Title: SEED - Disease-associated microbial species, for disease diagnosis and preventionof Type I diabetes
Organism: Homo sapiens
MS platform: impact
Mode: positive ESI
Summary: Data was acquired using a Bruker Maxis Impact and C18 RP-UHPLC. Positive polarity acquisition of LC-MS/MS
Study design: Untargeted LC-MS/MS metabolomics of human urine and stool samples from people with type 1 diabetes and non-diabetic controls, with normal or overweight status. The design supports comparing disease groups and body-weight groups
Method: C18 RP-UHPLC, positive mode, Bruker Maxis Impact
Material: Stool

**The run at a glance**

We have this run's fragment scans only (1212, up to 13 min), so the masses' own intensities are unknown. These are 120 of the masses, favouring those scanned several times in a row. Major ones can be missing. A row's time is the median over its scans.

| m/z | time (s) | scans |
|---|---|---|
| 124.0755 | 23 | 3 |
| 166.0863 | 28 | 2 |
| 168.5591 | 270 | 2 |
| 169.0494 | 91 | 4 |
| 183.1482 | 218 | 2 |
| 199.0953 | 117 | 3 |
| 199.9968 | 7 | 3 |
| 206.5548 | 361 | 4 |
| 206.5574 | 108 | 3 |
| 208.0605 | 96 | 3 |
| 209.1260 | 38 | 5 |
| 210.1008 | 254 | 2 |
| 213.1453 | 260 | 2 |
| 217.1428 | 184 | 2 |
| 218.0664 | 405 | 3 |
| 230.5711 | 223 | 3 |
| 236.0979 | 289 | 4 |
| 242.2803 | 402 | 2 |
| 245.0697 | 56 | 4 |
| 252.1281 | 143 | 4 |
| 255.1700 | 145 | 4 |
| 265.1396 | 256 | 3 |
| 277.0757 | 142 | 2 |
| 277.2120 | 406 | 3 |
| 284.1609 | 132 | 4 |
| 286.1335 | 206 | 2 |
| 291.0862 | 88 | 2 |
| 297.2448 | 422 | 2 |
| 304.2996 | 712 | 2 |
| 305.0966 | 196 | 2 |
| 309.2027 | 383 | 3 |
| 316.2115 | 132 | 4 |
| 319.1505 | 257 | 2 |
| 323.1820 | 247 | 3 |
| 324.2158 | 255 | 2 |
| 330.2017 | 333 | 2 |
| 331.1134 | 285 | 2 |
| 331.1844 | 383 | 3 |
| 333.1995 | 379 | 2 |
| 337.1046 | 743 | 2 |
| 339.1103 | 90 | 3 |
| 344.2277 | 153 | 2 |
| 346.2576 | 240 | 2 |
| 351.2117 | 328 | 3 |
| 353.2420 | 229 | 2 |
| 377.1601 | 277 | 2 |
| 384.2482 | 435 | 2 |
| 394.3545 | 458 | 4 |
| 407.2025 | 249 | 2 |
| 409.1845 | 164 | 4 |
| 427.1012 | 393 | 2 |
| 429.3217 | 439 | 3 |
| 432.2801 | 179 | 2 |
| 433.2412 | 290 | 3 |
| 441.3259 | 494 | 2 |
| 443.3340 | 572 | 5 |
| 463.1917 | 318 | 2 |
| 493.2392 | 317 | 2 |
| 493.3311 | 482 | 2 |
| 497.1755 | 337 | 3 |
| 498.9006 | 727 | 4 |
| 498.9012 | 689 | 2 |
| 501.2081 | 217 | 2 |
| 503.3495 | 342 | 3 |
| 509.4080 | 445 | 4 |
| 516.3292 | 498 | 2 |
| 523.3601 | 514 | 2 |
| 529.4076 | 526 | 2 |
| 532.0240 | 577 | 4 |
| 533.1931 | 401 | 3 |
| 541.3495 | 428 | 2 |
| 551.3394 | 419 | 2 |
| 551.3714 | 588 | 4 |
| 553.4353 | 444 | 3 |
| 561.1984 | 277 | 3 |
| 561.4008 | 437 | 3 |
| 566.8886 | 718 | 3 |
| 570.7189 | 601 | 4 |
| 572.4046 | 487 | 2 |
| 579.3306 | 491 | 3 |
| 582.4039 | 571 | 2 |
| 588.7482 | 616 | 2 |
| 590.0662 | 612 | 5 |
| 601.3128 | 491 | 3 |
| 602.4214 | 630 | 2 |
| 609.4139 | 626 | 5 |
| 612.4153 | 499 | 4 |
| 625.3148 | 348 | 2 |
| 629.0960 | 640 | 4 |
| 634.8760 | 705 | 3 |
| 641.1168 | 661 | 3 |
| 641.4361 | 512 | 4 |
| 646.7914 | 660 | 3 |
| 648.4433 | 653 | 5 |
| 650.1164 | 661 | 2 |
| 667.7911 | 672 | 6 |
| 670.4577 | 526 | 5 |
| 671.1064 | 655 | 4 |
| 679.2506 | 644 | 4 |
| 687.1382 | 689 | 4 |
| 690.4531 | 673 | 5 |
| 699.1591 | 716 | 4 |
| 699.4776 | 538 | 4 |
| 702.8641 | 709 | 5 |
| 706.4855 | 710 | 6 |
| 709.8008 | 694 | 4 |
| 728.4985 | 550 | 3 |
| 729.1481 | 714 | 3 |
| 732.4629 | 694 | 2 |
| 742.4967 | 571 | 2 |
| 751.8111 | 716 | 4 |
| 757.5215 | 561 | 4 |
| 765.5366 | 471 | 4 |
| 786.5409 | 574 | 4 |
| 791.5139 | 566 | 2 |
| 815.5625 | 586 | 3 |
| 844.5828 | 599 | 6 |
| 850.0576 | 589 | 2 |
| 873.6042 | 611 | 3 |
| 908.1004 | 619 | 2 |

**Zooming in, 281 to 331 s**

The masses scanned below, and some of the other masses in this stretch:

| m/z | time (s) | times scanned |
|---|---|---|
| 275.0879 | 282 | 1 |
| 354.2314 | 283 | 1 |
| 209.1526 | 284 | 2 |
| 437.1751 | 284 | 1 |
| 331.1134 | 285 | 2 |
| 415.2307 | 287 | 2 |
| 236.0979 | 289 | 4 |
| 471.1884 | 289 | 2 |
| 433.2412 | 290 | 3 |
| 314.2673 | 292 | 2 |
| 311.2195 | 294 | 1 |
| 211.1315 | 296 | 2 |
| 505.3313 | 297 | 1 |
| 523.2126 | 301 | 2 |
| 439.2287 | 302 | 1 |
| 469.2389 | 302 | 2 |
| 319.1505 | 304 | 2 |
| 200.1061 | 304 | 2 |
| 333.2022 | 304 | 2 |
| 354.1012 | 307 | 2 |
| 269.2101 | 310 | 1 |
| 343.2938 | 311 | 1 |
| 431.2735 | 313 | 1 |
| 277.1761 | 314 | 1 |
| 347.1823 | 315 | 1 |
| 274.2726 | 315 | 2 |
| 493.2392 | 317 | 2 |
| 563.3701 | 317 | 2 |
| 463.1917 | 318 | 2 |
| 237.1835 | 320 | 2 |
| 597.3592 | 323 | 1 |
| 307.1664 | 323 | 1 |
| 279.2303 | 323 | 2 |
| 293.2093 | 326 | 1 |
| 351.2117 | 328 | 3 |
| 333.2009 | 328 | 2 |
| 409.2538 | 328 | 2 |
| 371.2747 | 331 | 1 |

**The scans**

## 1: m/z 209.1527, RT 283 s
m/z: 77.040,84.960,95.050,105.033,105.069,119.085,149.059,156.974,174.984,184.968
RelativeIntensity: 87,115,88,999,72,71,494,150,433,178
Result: Ion formula C13H21O2+; adduct and structure open. A better scan would help confirm this. Some main peaks are unassigned, so the spectrum may be mixed.

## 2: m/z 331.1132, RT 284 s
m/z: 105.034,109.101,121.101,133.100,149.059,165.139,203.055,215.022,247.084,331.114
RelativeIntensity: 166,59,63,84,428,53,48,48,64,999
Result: Likely formula C16H20O6 ([M+Na]+, ion C16H20NaO6+). A better scan would help confirm this. (p = 0.76).
Peak assignments:
105.034: C7H5O+
109.101: C8H13+
121.101: C9H13+
331.114: C16H20NaO6+ (precursor)
Structure candidates for C16H20O6 [M+Na]+, most likely first:
2-[2-(2-prop-2-enoyloxyethoxy)ethoxy]ethyl benzoate, C=CC(=O)OCCOCCOCCOC(=O)c1ccccc1 0.07
CCOC(=O)CC1(C2(c3ccccc3)OCCO2)OCCO1 0.06
something else 0.87

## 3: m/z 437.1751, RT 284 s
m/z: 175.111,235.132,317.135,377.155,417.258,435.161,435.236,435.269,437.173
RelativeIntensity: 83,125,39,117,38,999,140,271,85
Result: Ion formula probably C20H30NaO9+.

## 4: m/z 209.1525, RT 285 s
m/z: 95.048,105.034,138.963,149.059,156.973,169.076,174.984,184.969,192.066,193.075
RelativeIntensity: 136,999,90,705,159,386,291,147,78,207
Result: Ion formula C13H21O2+; adduct and structure open. A better scan would help confirm this. Some main peaks are unassigned, so the spectrum may be mixed.

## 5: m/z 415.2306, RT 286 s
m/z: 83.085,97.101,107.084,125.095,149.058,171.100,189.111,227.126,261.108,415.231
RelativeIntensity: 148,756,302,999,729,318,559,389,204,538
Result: Ion formula C21H35O8+; adduct and structure open. A better scan would help confirm this. (p = 0.92).
Peak assignments:
83.085: C6H11+
97.101: C7H13+
107.084: C8H11+
125.095: C8H13O+
149.058: C9H9O2+
171.100: C9H15O3+
189.111: C9H17O4+
227.126: C12H19O4+
415.231: C21H35O8+ (precursor)

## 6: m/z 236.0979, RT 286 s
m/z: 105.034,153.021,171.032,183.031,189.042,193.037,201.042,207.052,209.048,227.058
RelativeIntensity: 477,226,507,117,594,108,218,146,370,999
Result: Probably not a sample metabolite as such: calcium adduct ion, CaC11H18NO2+. (p = 0.69)

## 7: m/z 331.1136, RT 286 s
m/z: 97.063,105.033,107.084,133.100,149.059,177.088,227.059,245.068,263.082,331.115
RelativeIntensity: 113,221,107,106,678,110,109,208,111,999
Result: Likely formula C16H20O6 ([M+Na]+, ion C16H20NaO6+). A better scan would help confirm this. (p = 0.76).
Peak assignments:
177.088: C9H14NaO2+
331.115: C16H20NaO6+ (precursor)
Structure candidates for C16H20O6 [M+Na]+, most likely first:
2-[2-(2-prop-2-enoyloxyethoxy)ethoxy]ethyl benzoate, C=CC(=O)OCCOCCOCCOC(=O)c1ccccc1 0.07
CCOC(=O)CC1(C2(c3ccccc3)OCCO2)OCCO1 0.06
something else 0.87

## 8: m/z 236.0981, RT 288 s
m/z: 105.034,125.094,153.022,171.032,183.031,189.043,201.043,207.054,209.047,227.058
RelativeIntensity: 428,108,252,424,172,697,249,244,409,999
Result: Probably not a sample metabolite as such: calcium adduct ion, CaC11H18NO2+. (p = 0.69)

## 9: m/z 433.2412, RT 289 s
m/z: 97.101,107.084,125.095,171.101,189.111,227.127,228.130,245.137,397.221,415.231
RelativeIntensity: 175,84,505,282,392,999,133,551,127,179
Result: Ion formula probably C21H37O9+.
Peak assignments:
97.101: C7H13+
107.084: C8H11+
125.095: C8H13O+
171.101: C9H15O3+
189.111: C9H17O4+
227.127: C12H19O4+
245.137: C12H21O5+
397.221: C21H33O7+ (loss of 2 H2O)
415.231: C21H35O8+ (loss of H2O)

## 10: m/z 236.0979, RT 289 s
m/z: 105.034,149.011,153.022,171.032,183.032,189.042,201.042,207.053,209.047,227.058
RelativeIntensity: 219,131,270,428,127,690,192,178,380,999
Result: Probably not a sample metabolite as such: calcium adduct ion, CaC11H18NO2+. (p = 0.69)

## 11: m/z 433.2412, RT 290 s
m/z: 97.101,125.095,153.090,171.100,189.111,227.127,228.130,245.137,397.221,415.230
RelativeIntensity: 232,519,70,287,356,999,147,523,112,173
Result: Ion formula probably C21H37O9+.
Peak assignments:
97.101: C7H13+
125.095: C8H13O+
153.090: C9H13O2+
171.100: C9H15O3+
189.111: C9H17O4+
227.127: C12H19O4+
245.137: C12H21O5+
397.221: C21H33O7+ (loss of 2 H2O)
415.230: C21H35O8+ (loss of H2O)

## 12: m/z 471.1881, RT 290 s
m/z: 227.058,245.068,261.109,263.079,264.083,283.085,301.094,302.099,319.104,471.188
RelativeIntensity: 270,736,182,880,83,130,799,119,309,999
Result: Ranked ion formulas (unconfirmed): C23H27N4O7+ 0.23; C21H32N2O8P+ 0.13.

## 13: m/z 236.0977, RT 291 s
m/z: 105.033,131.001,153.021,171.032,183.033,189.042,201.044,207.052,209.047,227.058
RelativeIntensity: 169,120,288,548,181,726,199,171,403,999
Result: Probably not a sample metabolite as such: calcium adduct ion, CaC11H18NO2+. (p = 0.69)

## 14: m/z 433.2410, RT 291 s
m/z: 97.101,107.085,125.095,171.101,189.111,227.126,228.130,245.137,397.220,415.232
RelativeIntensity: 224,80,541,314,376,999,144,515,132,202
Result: Ion formula probably C21H37O9+.
Peak assignments:
97.101: C7H13+
107.085: C8H11+
125.095: C8H13O+
171.101: C9H15O3+
189.111: C9H17O4+
227.126: C12H19O4+
245.137: C12H21O5+
397.220: C21H33O7+ (loss of 2 H2O)
415.232: C21H35O8+ (loss of H2O)

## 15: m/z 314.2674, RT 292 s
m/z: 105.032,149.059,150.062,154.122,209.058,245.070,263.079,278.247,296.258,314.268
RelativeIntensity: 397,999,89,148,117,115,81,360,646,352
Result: Likely formula C18H35NO3 ([M+H]+, ion C18H36NO3+). (p = 0.81).
Peak assignments:
105.032: C7H5O+
154.122: C9H16NO+
278.247: C18H32NO+ (loss of 2 H2O)
296.258: C18H34NO2+ (loss of H2O)
314.268: C18H36NO3+ (precursor)

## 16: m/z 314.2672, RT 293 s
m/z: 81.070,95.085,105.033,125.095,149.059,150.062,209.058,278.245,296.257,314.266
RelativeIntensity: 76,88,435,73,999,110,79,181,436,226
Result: Ion formula C18H36NO3+; adduct and structure open.

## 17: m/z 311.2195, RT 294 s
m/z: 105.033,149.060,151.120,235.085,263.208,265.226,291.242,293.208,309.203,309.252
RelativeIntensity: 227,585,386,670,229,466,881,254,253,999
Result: Ion formula probably C18H31O4+. Some main peaks are unassigned, so the spectrum may be mixed.

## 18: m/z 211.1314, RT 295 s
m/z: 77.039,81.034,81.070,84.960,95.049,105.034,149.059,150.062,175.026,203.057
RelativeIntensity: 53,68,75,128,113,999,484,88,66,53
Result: Ion formula C12H19O3+; adduct and structure open. A better scan would help confirm this. (p = 0.98).
Peak assignments:
77.039: C6H5+
81.034: C5H5O+
81.070: C6H9+
95.049: C6H7O+
105.034: C7H5O+
149.059: C9H9O2+
Structure candidates for C12H18O3 [M+H]+, most likely first:
Jasmonic acid, CCC=CCC1C(=O)CCC1CC(=O)O 0.15
2-furan-octanoic acid, O=C(O)CCCCCCCc1ccco1 0.03
something else 0.82

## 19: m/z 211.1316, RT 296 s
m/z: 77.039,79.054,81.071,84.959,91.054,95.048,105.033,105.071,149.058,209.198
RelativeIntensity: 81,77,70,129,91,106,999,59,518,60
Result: Likely formula C12H18O3 ([M+H]+, ion C12H19O3+). (p = 0.81).
Peak assignments:
77.039: C6H5+
79.054: C6H7+
81.071: C6H9+
91.054: C7H7+
95.048: C6H7O+
105.033: C7H5O+
105.071: C8H9+
149.058: C9H9O2+

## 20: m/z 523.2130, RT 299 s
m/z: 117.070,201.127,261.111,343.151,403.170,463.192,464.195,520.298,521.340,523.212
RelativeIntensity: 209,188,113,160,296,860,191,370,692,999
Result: Likely formula C24H36O11 ([M+Na]+, ion C24H36NaO11+). A better scan would help confirm this. (p = 0.86).
Peak assignments:
117.070: C9H9+
343.151: C18H24NaO5+
403.170: C20H28NaO7+
463.192: C22H32NaO9+ (loss of C2H4O2)
523.212: C24H36NaO11+ (precursor)

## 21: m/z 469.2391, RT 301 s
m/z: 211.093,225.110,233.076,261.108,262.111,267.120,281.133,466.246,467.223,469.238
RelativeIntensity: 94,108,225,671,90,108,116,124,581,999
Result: No confident match or formula.

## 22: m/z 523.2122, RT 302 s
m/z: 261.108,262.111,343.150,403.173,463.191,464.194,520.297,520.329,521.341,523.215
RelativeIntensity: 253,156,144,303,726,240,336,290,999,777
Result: Likely formula C24H36O11 ([M+Na]+, ion C24H36NaO11+).

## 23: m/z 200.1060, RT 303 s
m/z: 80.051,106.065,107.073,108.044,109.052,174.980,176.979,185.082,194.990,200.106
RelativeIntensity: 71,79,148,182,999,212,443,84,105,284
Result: Likely formula C13H13NO ([M+H]+, ion C13H14NO+). (p = 0.85). Class: Benzene and substituted derivatives.
Peak assignments:
80.051: C5H6N+
106.065: C7H8N+ (loss of C6H6O)
108.044: C6H6NO+ (loss of C7H8)
200.106: C13H14NO+ (precursor)

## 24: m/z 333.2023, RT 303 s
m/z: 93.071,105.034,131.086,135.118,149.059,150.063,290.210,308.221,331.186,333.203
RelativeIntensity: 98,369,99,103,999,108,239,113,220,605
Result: Ion formula probably C20H29O4+. A better scan would help confirm this. (p = 0.79).
Peak assignments:
93.071: C7H9+
105.034: C7H5O+
131.086: C10H11+
135.118: C10H15+
149.059: C9H9O2+
333.203: C20H29O4+ (precursor)

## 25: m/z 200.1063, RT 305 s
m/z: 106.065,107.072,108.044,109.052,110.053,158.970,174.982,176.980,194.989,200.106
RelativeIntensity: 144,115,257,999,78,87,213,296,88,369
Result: Likely formula C13H13NO ([M+H]+, ion C13H14NO+). (p = 0.79). Class: Benzene and substituted derivatives. A better scan would help confirm this.
Peak assignments:
106.065: C7H8N+ (loss of C6H6O)
108.044: C6H6NO+ (loss of C7H8)
200.106: C13H14NO+ (precursor)

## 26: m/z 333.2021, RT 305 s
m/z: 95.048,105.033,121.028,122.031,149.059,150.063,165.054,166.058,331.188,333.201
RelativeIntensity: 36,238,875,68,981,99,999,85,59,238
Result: Ion formula probably C20H29O4+. A better scan would help confirm this. (p = 0.78).
Peak assignments:
105.033: C7H5O+
121.028: C7H5O2+
149.059: C9H9O2+
165.054: C9H9O3+

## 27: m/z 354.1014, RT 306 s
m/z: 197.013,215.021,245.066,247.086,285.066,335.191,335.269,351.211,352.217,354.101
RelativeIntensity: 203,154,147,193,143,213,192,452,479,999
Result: No annotation.

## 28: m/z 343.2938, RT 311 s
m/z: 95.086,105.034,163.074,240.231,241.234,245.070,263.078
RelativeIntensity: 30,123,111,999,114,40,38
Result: Ion formula C19H39N2O3+; adduct and structure open. (p = 1.00). Class: Carboxylic acids and derivatives.
Peak assignments:
105.034: C7H5O+
163.074: C10H11O2+
240.231: C15H30NO+

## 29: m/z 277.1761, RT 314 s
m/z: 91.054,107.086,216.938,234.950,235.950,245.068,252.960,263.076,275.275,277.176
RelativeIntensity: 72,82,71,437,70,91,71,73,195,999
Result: Ion formula probably C15H26NaO3+. A better scan would help confirm this.

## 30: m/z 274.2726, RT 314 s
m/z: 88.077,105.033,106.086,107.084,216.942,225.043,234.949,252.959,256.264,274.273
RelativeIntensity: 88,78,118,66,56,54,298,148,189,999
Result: Ion formula probably C16H36NO2+. A better scan would help confirm this.

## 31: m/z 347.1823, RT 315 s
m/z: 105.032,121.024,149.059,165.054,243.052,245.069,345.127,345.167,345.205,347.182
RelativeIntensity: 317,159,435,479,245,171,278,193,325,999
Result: Ion formula probably C20H27O5+. A better scan would help confirm this.

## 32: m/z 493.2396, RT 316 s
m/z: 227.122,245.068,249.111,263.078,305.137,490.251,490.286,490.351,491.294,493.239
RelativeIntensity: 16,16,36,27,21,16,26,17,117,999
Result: Ion formula probably C24H38NaO9+. A better scan would help confirm this.

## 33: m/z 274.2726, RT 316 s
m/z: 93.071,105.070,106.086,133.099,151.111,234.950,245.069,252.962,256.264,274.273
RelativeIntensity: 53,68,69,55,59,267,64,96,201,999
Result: Ion formula probably C16H36NO2+. A better scan would help confirm this.

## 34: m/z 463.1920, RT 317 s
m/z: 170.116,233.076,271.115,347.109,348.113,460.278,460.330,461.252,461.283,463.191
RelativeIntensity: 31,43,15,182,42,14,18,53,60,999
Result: Likely formula C22H32O9 ([M+Na]+, ion C22H32NaO9+). A better scan would help confirm this. (p = 0.80).
Peak assignments:
233.076: C11H14NaO4+
347.109: C16H20NaO7+
463.191: C22H32NaO9+ (precursor)

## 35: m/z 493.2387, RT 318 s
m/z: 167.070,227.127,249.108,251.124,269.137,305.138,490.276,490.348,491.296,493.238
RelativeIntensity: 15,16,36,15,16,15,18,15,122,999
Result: Ion formula probably C24H38NaO9+. A better scan would help confirm this.

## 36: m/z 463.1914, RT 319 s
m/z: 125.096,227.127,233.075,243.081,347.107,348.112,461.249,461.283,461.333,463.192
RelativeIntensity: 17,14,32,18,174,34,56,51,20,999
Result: Ion formula probably C22H32NaO9+. A better scan would help confirm this.

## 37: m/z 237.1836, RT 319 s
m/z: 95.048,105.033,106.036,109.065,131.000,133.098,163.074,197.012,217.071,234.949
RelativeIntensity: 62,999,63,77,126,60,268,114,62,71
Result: Ranked ion formulas (unconfirmed): C15H25O2+ 0.23.

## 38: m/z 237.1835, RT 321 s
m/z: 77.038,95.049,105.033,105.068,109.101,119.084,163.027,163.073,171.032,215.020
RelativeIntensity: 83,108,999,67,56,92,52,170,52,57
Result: Likely formula C15H24O2 ([M+H]+, ion C15H25O2+). (p = 0.90).
Peak assignments:
77.038: C6H5+
95.049: C6H7O+
105.033: C7H5O+
105.068: C8H9+
109.101: C8H13+
119.084: C9H11+

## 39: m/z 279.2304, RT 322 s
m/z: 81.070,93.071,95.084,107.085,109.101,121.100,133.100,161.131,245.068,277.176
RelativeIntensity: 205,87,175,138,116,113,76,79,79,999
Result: Ion formula probably C18H31O2+. A better scan would help confirm this. Some main peaks are unassigned, so the spectrum may be mixed.

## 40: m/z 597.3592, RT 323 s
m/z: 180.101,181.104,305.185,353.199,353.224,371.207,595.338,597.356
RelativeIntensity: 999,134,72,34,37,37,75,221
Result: Tentatively Stercobilinogen, CCC1C(=O)NC(Cc2[nH]c(Cc3[nH]c(CC4NC(=O)C(C)C4CC)c(C)c3CCC(=O)O)c(CCC(=O)O)c2C)C1C (C33H48N4O6, [M+H]+). (p = 0.69). Class: Tetrapyrroles and derivatives.
Structure candidates for C33H48N4O6 [M+H]+, most likely first:
Stercobilinogen, CCC1C(=O)NC(Cc2[nH]c(Cc3[nH]c(CC4NC(=O)C(C)C4CC)c(C)c3CCC(=O)O)c(CCC(=O)O)c2C)C1C 0.69
something else 0.31

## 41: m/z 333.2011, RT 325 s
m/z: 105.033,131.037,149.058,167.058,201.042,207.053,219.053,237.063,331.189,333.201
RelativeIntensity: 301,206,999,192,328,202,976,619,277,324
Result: Ion formula probably C18H30NaO4+. This ion alone may not settle the call. Some main peaks are unassigned, so the spectrum may be mixed.

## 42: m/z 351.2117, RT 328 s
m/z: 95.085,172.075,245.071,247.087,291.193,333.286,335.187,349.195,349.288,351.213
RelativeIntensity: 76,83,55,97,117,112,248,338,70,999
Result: Neutral losses: C2H4O2 to 291.193.

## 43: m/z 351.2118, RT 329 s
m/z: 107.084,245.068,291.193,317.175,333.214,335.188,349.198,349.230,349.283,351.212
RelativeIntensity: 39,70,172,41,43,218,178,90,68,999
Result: Neutral losses: C2H4O2 to 291.193.

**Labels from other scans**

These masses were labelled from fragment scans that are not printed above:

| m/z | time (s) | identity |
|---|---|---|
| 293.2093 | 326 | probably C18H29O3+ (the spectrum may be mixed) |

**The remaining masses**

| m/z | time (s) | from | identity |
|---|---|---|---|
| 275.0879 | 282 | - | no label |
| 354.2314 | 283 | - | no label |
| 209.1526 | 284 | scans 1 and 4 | probably C13H21O2+ (the spectrum may be mixed) |
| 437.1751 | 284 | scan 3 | tentatively C20H30NaO9+ |
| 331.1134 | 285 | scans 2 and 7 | probably C16H20O6 [M+Na]+ |
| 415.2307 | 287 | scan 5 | probably C21H35O8+ |
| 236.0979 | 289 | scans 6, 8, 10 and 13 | probably a calcium adduct ion |
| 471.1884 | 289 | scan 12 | no label |
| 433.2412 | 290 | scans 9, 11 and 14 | tentatively C21H37O9+ |
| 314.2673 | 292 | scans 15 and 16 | probably C18H35NO3 [M+H]+ |
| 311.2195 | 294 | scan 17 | tentatively C18H31O4+ (the spectrum may be mixed) |
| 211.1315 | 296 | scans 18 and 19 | probably C12H18O3 [M+H]+ |
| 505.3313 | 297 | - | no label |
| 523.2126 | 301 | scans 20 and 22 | probably C24H36O11 [M+Na]+ |
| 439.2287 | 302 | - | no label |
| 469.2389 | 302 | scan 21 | no label |
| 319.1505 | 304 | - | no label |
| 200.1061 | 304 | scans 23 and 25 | probably C13H13NO [M+H]+ |
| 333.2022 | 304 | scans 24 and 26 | tentatively C20H29O4+ |
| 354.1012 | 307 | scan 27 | no label |
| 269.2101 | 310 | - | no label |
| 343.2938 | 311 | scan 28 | C19H39N2O3+ |
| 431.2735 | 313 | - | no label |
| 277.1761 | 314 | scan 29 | tentatively C15H26NaO3+ |
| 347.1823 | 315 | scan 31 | tentatively C20H27O5+ |
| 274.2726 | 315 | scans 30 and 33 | tentatively C16H36NO2+ |
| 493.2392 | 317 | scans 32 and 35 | tentatively C24H38NaO9+ |
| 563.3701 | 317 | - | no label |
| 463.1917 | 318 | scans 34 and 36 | probably C22H32O9 [M+Na]+ |
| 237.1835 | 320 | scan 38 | probably C15H24O2 [M+H]+ |
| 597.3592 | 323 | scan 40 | tentatively Stercobilinogen, C33H48N4O6 [M+H]+ |
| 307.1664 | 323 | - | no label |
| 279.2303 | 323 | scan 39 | tentatively C18H31O2+ (the spectrum may be mixed) |
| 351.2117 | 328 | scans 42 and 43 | no label |
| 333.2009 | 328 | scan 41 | tentatively C18H30NaO4+ (the spectrum may be mixed) |
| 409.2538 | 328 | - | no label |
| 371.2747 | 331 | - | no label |